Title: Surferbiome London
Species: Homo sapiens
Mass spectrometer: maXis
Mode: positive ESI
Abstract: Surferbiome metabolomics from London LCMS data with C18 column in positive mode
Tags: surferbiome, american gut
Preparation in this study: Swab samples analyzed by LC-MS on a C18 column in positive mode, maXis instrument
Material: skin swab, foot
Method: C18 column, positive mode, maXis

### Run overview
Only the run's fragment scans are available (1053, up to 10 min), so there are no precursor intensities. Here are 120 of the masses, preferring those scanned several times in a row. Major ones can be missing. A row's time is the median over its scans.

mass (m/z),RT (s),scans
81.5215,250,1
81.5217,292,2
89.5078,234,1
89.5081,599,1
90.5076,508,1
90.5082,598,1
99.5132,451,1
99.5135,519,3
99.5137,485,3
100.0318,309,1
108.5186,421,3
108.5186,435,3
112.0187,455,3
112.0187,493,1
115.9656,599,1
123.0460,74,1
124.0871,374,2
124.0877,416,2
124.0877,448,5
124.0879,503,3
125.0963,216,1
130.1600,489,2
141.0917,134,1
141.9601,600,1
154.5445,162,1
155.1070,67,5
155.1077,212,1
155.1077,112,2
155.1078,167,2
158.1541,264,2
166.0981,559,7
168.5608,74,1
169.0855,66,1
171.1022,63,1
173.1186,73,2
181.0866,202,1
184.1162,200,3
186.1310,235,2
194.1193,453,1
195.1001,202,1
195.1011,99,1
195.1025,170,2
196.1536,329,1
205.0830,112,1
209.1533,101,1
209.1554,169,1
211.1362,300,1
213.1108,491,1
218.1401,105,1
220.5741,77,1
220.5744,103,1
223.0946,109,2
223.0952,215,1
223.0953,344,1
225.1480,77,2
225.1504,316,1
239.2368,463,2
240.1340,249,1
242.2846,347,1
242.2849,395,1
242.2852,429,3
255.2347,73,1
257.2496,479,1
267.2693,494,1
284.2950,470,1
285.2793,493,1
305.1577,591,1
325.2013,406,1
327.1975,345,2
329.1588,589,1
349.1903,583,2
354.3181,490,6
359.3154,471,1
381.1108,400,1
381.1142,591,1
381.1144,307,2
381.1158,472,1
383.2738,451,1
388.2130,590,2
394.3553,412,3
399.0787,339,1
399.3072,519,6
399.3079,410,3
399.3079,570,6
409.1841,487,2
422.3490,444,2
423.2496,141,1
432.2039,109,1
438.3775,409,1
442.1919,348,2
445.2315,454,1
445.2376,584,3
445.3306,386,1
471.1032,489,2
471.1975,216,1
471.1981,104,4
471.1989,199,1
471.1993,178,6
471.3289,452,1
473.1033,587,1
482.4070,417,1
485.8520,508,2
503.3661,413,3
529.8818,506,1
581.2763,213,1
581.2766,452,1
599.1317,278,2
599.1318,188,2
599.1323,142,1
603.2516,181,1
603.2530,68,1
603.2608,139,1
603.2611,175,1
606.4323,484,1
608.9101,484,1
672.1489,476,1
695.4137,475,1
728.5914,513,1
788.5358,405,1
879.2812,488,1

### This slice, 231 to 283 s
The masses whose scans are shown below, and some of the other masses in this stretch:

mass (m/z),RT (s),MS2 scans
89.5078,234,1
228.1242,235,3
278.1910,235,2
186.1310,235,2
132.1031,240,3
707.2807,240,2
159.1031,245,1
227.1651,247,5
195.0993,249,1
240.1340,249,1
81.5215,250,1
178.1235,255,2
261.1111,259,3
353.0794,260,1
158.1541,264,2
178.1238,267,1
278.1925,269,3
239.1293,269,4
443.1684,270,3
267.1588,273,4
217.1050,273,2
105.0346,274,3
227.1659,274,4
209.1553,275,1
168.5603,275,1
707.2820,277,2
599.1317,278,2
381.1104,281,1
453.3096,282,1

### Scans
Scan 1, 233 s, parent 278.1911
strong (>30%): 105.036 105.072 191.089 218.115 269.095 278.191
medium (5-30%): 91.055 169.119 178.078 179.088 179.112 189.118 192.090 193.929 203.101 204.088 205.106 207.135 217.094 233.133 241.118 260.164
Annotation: Best ion formula, uncertain: C20H24N+. Much of the strong signal is not assigned to this ion.

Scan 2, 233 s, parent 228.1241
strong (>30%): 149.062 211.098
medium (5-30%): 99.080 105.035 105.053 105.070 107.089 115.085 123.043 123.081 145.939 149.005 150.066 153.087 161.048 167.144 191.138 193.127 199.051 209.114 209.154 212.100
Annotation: Best ion formula, uncertain: C11H18NO4+. This scan alone may not settle the call. Much of the strong signal is not assigned to this ion.

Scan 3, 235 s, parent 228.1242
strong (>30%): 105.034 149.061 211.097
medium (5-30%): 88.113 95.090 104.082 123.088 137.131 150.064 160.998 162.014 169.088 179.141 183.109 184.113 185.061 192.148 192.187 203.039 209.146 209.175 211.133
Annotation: Best ion formula, uncertain: C11H18NO4+. This scan alone may not settle the call. Much of the strong signal is not assigned to this ion.

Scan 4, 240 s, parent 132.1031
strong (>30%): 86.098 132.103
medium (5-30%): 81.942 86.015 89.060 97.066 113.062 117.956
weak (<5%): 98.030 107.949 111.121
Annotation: Mass differences fit H2O + NH3 to 97.066, CH2O2 to 86.098. Low-mass fragments fit 89.060 C4H9O2+.

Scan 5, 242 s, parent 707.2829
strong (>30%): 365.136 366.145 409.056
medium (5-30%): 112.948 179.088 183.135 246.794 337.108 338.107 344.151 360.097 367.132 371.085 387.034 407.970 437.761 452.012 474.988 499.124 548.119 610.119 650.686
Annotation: Best ion formula, uncertain: C40H44NaO10+. This ion alone may not settle the call.

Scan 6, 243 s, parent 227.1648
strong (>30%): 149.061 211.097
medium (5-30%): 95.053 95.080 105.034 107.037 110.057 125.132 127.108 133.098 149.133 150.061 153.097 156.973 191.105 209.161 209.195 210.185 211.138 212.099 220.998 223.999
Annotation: Best ion formula, uncertain: C13H23O3+. Much of the strong signal is not assigned to this ion.

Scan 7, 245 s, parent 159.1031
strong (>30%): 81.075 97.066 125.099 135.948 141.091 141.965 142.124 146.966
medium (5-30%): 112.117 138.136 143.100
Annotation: Mass differences fit H2O to 141.091. Low-mass fragments fit 141.091 C8H13O2+.

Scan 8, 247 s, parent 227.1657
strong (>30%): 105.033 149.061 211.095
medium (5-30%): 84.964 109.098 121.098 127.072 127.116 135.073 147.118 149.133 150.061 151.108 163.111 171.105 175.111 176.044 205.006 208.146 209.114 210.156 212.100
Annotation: Best ion formula, uncertain: C13H23O3+. This scan alone may not settle the call. Much of the strong signal is not assigned to this ion.

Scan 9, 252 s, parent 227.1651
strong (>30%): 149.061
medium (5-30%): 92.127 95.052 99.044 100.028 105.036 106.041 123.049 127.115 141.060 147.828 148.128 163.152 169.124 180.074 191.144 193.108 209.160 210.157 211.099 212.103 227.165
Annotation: Best ion formula, uncertain: C13H23O3+. This scan alone may not settle the call. Much of the strong signal is not assigned to this ion.

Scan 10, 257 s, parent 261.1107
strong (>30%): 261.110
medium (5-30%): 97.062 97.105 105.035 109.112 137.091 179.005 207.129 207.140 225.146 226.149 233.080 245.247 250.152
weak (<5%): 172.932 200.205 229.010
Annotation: Best ion formula, uncertain: C13H18NaO4+. This ion alone may not settle the call.

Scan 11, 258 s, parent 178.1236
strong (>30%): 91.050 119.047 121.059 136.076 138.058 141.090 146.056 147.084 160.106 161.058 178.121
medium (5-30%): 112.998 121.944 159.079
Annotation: Best ion formula, uncertain: C11H16NO+. This scan alone may not settle the call. Much of the strong signal is not assigned to this ion.

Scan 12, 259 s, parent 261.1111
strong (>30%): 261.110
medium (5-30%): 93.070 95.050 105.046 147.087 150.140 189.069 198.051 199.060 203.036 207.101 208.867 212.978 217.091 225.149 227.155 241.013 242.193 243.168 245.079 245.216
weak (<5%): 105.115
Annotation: Low-mass fragments fit 95.050 C6H7O+, 93.070 C7H9+.

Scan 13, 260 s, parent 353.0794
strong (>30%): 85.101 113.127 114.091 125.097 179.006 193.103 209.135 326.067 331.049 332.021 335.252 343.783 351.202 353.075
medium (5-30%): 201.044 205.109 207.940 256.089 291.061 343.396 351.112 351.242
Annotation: Mass differences fit HCN to 326.067. Low-mass fragments fit 114.091 C6H12NO+, 85.101 C6H13+.

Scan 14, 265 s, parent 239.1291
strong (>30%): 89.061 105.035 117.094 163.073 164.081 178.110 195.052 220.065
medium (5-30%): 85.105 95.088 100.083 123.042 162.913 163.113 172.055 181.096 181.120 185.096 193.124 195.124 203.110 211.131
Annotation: The ion is C13H19O4+. This scan alone may not settle the call. Much of the strong signal is not assigned to this ion.

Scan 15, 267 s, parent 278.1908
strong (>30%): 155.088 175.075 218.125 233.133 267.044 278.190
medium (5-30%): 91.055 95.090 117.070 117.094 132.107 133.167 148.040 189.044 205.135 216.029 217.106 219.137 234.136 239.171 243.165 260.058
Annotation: Best ion formula, uncertain: C20H24N+. Much of the strong signal is not assigned to this ion.

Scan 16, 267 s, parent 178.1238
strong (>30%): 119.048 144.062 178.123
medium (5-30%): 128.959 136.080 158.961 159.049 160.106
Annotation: Best ion formula, uncertain: C11H16NO+. This scan alone may not settle the call.

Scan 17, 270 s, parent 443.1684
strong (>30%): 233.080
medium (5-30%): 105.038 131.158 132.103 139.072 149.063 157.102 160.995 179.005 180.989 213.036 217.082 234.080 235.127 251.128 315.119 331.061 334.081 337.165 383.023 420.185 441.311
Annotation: Best ion formula, uncertain: C22H28NaO8+. This scan alone may not settle the call. Much of the strong signal is not assigned to this ion.

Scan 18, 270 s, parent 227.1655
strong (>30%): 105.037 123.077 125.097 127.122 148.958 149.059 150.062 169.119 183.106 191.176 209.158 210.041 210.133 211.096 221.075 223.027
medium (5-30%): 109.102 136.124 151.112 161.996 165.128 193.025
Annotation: Best ion formula, uncertain: C13H23O3+. This scan alone may not settle the call. Much of the strong signal is not assigned to this ion.

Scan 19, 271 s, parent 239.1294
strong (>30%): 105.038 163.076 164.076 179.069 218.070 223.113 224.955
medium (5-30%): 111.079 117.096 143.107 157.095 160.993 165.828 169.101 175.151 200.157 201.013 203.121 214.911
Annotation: The ion is C13H19O4+. This scan alone may not settle the call. Much of the strong signal is not assigned to this ion.

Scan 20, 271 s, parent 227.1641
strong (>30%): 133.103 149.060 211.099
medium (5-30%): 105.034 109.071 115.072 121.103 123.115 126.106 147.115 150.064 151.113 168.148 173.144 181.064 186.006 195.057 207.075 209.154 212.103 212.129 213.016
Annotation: The ion is C13H23O3+. This scan alone may not settle the call. Much of the strong signal is not assigned to this ion.

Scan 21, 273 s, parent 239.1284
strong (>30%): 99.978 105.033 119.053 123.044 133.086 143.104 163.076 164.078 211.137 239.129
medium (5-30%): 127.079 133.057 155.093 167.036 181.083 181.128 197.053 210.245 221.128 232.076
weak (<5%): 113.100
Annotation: The ion is C13H19O4+. This scan alone may not settle the call.

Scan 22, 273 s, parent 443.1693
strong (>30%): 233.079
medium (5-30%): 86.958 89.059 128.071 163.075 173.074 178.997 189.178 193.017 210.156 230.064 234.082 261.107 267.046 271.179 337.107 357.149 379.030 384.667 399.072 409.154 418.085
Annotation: Best ion formula, uncertain: C22H28NaO8+. This scan alone may not settle the call. Much of the strong signal is not assigned to this ion.

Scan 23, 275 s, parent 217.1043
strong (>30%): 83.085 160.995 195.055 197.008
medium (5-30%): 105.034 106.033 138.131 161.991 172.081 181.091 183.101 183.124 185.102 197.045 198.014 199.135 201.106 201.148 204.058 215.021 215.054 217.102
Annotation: Mass differences fit CH3NO to 172.081.

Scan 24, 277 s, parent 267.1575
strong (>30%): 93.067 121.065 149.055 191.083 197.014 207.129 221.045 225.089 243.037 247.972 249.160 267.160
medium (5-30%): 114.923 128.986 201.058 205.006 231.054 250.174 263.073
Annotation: Best ion formula, uncertain: C15H23O4+. This scan alone may not settle the call. Much of the strong signal is not assigned to this ion.

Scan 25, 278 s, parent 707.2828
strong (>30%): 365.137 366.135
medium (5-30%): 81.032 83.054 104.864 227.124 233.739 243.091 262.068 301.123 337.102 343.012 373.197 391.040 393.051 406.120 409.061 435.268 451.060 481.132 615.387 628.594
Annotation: Best ion formula, uncertain: C40H44NaO10+. This ion alone may not settle the call. Estimated probability 0.71.
Peak assignments:
m/z 451.060 C21H16NaO10+
m/z 391.040 C19H12NaO8+
m/z 373.197 C20H30NaO5+
m/z 301.123 C12H22NaO7+
m/z 262.068 C10H14O8+•
m/z 227.124 C10H20NaO4+

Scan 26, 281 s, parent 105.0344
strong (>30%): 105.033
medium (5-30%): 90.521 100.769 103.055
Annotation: Best ion formula, uncertain: C7H5O+. May be an in-source fragment.

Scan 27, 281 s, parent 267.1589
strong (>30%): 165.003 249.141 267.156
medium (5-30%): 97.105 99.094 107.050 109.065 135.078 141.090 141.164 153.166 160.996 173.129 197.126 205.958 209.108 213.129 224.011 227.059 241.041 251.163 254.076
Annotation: Best ion formula, uncertain: C15H23O4+. Much of the strong signal is not assigned to this ion.

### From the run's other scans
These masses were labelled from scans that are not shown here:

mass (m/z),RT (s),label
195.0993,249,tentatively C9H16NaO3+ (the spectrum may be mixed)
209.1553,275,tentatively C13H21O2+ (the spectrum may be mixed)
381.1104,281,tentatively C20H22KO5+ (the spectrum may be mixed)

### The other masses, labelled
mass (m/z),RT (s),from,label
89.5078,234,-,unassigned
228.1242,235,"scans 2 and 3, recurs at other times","tentatively C11H18NO4+ (the spectrum may be mixed) (perhaps background, or a peak's tail)"
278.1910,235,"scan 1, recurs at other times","tentatively C20H24N+ (the spectrum may be mixed) (perhaps background, or a peak's tail)"
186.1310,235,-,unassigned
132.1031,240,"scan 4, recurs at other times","unassigned (perhaps background, or a peak's tail)"
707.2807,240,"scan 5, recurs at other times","tentatively C40H44NaO10+ (perhaps background, or a peak's tail)"
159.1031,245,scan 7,unassigned
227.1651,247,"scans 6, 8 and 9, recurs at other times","tentatively C13H23O3+ (the spectrum may be mixed) (perhaps background, or a peak's tail)"
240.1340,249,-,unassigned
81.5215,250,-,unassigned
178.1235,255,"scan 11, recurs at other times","tentatively C11H16NO+ (the spectrum may be mixed) (perhaps background, or a peak's tail)"
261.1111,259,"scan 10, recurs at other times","tentatively C13H18NaO4+ (perhaps background, or a peak's tail)"
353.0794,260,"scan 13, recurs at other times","unassigned (perhaps background, or a peak's tail)"
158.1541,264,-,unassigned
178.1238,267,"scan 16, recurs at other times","tentatively C11H16NO+ (perhaps background, or a peak's tail)"
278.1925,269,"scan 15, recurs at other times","tentatively C20H24N+ (the spectrum may be mixed) (perhaps background, or a peak's tail)"
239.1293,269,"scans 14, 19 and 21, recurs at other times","probably C13H19O4+ (the spectrum may be mixed) (perhaps background, or a peak's tail)"
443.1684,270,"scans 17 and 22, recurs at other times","tentatively C22H28NaO8+ (the spectrum may be mixed) (perhaps background, or a peak's tail)"
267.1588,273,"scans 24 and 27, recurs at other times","tentatively C15H23O4+ (the spectrum may be mixed) (perhaps background, or a peak's tail)"
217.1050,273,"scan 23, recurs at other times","unassigned (perhaps background, or a peak's tail)"
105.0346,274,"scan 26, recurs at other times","tentatively C7H5O+ (perhaps background, or a peak's tail)"
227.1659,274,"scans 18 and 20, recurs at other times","tentatively C13H23O3+ (the spectrum may be mixed) (perhaps background, or a peak's tail)"
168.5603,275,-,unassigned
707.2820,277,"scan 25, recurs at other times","tentatively C40H44NaO10+ (perhaps background, or a peak's tail)"
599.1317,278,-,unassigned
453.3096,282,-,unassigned